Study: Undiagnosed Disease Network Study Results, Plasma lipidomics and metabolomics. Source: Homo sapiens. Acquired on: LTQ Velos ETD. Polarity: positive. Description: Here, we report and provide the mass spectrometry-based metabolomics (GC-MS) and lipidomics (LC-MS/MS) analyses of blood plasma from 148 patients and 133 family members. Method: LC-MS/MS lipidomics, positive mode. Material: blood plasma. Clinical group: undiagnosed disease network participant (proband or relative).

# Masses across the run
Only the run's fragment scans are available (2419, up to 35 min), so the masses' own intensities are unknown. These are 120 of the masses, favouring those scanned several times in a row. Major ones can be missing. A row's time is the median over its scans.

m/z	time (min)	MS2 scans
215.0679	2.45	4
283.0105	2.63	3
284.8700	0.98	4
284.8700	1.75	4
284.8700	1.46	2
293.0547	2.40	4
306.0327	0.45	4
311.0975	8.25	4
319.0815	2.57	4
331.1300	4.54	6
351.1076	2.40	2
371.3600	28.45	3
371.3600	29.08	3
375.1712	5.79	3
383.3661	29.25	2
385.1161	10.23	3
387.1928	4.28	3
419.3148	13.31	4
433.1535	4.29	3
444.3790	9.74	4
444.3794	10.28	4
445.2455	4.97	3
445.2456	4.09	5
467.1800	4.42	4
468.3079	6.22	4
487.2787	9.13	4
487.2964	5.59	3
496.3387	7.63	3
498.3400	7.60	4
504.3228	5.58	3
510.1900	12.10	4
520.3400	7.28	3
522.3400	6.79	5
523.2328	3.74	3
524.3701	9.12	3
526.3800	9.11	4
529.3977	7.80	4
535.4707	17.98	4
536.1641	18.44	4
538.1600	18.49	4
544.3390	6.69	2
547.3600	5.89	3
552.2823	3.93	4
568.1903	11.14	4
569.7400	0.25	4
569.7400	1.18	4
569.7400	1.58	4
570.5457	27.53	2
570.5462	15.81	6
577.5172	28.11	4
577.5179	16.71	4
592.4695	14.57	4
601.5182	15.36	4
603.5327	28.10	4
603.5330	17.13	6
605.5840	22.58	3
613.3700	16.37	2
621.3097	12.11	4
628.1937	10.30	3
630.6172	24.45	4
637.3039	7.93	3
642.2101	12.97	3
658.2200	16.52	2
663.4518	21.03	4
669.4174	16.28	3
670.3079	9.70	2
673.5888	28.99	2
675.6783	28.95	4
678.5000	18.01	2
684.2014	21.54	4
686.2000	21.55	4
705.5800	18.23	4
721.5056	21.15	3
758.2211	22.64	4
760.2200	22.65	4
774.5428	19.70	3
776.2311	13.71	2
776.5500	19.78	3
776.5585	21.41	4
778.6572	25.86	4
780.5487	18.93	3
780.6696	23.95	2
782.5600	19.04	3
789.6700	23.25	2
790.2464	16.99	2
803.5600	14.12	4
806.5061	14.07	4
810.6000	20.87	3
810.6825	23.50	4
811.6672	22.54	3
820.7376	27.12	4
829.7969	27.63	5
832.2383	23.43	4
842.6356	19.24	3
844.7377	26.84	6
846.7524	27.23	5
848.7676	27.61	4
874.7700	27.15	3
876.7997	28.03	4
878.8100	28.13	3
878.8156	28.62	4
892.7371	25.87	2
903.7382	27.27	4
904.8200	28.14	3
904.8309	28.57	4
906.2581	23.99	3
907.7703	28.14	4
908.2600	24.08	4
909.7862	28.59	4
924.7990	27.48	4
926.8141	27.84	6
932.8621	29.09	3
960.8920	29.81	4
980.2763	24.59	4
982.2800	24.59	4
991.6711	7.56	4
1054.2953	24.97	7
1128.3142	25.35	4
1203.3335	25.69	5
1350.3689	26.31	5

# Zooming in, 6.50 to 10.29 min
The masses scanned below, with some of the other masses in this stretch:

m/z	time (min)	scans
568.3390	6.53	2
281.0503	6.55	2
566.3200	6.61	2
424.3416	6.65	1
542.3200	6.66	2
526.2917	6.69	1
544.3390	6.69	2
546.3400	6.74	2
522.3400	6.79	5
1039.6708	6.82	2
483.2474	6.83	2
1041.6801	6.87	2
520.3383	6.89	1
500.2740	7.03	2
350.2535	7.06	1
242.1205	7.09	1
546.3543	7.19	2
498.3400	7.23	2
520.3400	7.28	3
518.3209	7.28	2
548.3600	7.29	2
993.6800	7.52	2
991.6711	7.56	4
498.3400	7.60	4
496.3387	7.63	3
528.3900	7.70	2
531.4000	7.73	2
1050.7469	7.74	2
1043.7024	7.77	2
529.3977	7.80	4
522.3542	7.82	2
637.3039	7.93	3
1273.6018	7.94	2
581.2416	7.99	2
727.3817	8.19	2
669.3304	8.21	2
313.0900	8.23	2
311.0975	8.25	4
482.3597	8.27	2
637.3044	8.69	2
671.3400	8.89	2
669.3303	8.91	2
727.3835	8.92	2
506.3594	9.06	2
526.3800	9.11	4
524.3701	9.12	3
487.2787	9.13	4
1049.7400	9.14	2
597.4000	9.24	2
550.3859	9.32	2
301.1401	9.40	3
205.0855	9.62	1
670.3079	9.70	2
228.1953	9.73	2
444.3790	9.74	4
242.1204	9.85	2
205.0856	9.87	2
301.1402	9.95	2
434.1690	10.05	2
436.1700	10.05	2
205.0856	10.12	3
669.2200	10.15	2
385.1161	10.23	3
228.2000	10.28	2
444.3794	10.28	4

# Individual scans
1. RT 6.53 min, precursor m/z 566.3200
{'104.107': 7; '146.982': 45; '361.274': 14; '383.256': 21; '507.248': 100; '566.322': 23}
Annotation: Neutral losses: C3H9N to 507.248. Likely the lipid LPC 20:4 (C28H50NO7P, [M+Na]+). (p = 0.86)

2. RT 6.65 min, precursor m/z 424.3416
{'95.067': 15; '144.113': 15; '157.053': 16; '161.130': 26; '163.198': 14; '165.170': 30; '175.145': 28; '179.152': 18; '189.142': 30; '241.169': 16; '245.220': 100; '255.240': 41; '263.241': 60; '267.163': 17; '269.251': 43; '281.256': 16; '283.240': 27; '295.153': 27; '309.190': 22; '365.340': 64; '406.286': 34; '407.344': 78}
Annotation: Tentative composition C25H46NO4+. Some main peaks are unassigned, so the spectrum may be mixed.

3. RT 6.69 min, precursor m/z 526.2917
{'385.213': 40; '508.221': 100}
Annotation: Tentative composition C27H45NO7P+. A better scan would help confirm this. Some main peaks are unassigned, so the spectrum may be mixed.

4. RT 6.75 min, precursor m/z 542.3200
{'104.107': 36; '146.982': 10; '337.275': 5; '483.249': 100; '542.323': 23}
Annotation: Likely formula C26H50NO7P ([M+Na]+, ion C26H50NNaO7P+). (p = 0.99)

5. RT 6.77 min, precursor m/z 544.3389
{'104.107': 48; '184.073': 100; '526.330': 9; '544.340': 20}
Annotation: This mass peaks at the same time as that of scan 1, and the two masses fit one molecule, C28H50NO7P, as [M+Na]+ there and [M+H]+ here. Level 3: LPC 20:4 | C28H50NO7P | [M+H]+.

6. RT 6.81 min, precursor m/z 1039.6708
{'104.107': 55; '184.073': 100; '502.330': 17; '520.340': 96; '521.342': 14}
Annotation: Tentative composition C52H101N2O14P2+. (p = 0.84)

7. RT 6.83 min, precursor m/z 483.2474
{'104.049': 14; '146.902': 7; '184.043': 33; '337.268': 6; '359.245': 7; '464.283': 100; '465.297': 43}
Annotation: Tentative composition C23H41NaO7P+. This ion alone may not settle the call. Some main peaks are unassigned, so the spectrum may be mixed.

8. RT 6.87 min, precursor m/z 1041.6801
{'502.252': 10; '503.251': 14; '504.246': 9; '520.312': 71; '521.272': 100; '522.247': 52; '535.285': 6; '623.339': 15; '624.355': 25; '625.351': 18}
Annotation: Tentative composition C52H101N2O14P2+. What was isolated is the M+2 isotope of that ion.

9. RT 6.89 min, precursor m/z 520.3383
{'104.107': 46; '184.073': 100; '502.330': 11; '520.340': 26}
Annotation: Lipid: LPC 18:2 (C26H50NO7P, [M+H]+).

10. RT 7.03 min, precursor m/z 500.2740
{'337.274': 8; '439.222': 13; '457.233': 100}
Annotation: Tentatively the lipid LPE 18:2 (C23H44NO7P, [M+Na]+). (p = 0.53)

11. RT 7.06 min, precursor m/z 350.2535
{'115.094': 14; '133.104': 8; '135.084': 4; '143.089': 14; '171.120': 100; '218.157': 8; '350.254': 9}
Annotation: Tentative formulas, best first: C18H40NOS2+ 0.13.

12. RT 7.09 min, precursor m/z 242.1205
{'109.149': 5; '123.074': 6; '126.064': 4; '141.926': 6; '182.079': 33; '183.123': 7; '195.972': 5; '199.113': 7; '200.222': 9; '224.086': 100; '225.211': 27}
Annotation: Tentative composition C12H20NO2S+. (p = 0.66)

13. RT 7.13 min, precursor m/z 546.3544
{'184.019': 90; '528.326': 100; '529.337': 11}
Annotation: The ion is C28H53NO7P+. A better scan would help confirm this. Some main peaks are unassigned, so the spectrum may be mixed.

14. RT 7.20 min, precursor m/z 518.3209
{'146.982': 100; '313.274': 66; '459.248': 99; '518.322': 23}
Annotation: Neutral losses: C3H9N to 459.248. Tentatively the lipid LPC 16:0 (C24H50NO7P, [M+Na]+). (p = 0.64)

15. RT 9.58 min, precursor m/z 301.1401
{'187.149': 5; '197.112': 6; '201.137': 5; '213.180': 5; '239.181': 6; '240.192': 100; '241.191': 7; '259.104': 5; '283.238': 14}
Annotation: Tentative composition C16H22NaO4+. A better scan would help confirm this.

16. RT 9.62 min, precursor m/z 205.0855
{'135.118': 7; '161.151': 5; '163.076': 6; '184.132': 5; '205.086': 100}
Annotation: Neutral losses: C2H2O to 163.076. Tentative composition C12H13O3+.

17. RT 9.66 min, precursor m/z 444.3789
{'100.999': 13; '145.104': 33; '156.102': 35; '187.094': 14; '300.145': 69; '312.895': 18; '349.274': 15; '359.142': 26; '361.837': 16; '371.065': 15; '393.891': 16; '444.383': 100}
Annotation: Tentative composition C24H50N3O4+. A better scan would help confirm this.

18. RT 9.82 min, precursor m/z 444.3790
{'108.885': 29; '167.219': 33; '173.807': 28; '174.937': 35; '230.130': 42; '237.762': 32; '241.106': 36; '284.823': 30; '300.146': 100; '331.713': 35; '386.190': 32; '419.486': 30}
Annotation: Tentative composition C24H50N3O4+. A better scan would help confirm this.

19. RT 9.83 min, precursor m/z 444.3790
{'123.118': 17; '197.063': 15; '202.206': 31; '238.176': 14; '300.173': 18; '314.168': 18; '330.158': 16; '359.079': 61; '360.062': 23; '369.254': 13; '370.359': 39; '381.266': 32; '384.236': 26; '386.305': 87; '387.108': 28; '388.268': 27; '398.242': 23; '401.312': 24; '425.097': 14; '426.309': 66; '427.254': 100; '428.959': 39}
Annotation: Tentative composition C24H50N3O4+. A better scan would help confirm this. Some main peaks are unassigned, so the spectrum may be mixed.

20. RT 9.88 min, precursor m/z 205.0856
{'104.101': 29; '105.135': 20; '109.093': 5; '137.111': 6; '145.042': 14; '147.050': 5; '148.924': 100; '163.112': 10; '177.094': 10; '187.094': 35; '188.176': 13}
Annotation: Tentative composition C12H13O3+. A better scan would help confirm this. Some main peaks are unassigned, so the spectrum may be mixed.

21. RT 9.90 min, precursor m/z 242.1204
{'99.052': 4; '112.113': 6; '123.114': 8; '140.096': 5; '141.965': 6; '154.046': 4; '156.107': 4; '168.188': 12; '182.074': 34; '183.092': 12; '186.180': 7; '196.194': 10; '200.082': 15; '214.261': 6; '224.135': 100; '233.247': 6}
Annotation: Tentative composition C12H20NO2S+. A better scan would help confirm this. Some main peaks are unassigned, so the spectrum may be mixed.

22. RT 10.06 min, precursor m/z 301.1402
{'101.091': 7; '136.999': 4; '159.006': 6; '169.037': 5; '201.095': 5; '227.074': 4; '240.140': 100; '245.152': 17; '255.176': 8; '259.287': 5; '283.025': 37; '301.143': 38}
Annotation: Tentative composition C16H22NaO4+. A better scan would help confirm this.

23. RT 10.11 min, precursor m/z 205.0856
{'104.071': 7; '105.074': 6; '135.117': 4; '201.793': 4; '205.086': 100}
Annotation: Tentative composition C12H13O3+. A better scan would help confirm this.

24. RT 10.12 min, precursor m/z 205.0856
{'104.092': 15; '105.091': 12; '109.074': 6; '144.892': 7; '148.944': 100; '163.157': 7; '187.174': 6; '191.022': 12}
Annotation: Tentative composition C12H13O3+. A better scan would help confirm this. Some main peaks are unassigned, so the spectrum may be mixed.

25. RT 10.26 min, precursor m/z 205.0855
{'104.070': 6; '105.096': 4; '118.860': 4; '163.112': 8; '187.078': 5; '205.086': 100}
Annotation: Tentative composition C12H13O3+. A better scan would help confirm this.

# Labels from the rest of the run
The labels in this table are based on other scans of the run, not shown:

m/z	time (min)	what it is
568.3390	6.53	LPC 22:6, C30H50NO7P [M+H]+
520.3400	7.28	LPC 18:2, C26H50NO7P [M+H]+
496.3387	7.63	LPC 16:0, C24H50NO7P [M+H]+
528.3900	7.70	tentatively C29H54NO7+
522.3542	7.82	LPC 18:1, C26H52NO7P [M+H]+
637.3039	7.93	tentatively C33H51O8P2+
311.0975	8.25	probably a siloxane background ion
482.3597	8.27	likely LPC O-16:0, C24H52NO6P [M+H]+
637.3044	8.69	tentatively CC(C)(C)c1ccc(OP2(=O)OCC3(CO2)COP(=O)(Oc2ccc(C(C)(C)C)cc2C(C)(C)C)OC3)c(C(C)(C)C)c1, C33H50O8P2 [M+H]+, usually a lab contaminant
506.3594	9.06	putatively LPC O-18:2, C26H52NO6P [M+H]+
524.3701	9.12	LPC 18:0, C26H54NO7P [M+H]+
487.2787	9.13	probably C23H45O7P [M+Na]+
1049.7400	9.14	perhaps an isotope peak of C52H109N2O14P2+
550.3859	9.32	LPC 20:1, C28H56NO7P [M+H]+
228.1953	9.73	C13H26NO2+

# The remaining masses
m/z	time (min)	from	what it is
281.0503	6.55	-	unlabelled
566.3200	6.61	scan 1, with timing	probably [M+Na]+ of the molecule that gives 544.3390 (LPC 20:4)
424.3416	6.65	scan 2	tentatively C25H46NO4+ (the spectrum may be mixed)
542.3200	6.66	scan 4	probably C26H50NO7P [M+Na]+
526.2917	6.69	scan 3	tentatively C27H45NO7P+ (the spectrum may be mixed)
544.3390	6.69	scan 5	LPC 20:4, C28H50NO7P [M+H]+
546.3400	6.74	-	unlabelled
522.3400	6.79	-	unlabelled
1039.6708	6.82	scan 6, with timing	probably [2M+H]+ of the molecule that gives 520.3383 (LPC 18:2)
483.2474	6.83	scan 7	tentatively C23H41NaO7P+ (the spectrum may be mixed)
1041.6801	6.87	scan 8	perhaps an isotope peak of C52H101N2O14P2+
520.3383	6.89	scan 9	LPC 18:2, C26H50NO7P [M+H]+
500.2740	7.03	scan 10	tentatively LPE 18:2, C23H44NO7P [M+Na]+
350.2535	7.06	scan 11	unlabelled
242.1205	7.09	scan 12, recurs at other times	tentatively C12H20NO2S+ (perhaps background, or a peak's tail)
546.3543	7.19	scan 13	probably C28H53NO7P+ (the spectrum may be mixed)
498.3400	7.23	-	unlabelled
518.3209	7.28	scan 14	tentatively LPC 16:0, C24H50NO7P [M+Na]+
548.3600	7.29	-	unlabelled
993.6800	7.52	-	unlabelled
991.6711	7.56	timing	probably [2M+H]+ of the molecule that gives 496.3387 (LPC 16:0)
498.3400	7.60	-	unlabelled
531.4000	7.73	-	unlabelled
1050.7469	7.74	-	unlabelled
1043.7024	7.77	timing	probably [2M+H]+ of the molecule that gives 522.3542 (LPC 18:1)
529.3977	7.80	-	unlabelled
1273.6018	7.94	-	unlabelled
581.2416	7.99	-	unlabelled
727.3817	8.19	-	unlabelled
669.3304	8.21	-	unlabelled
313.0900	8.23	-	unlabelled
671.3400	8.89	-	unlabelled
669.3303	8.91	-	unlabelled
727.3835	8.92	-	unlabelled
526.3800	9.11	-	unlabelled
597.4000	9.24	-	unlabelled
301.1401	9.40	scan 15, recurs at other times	tentatively C16H22NaO4+ (perhaps background, or a peak's tail)
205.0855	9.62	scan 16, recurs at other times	tentatively C12H13O3+ (perhaps background, or a peak's tail)
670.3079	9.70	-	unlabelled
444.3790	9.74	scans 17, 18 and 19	tentatively C24H50N3O4+
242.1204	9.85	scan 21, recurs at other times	tentatively C12H20NO2S+ (the spectrum may be mixed) (perhaps background, or a peak's tail)
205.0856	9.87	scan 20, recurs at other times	tentatively C12H13O3+ (the spectrum may be mixed) (perhaps background, or a peak's tail)
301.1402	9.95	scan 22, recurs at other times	tentatively C16H22NaO4+ (perhaps background, or a peak's tail)
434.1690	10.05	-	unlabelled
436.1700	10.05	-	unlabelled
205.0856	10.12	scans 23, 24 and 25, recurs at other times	tentatively C12H13O3+ (perhaps background, or a peak's tail)
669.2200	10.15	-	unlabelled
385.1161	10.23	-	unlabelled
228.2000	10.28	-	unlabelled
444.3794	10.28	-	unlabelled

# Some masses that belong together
- At 6.69 min, 2 masses probably come from one molecule, LPC 20:4 (C28H50NO7P): 544.3390 [M+H]+ and 566.3200 [M+Na]+.
- At 6.89 min, 2 masses probably come from one molecule, LPC 18:2 (C26H50NO7P): 520.3383 [M+H]+ and 1039.6708 [2M+H]+.
- At 7.63 min, 2 masses probably come from one molecule, LPC 16:0 (C24H50NO7P): 496.3387 [M+H]+ and 991.6711 [2M+H]+.
- At 7.82 min, 2 masses probably come from one molecule, LPC 18:1 (C26H52NO7P): 522.3542 [M+H]+ and 1043.7024 [2M+H]+.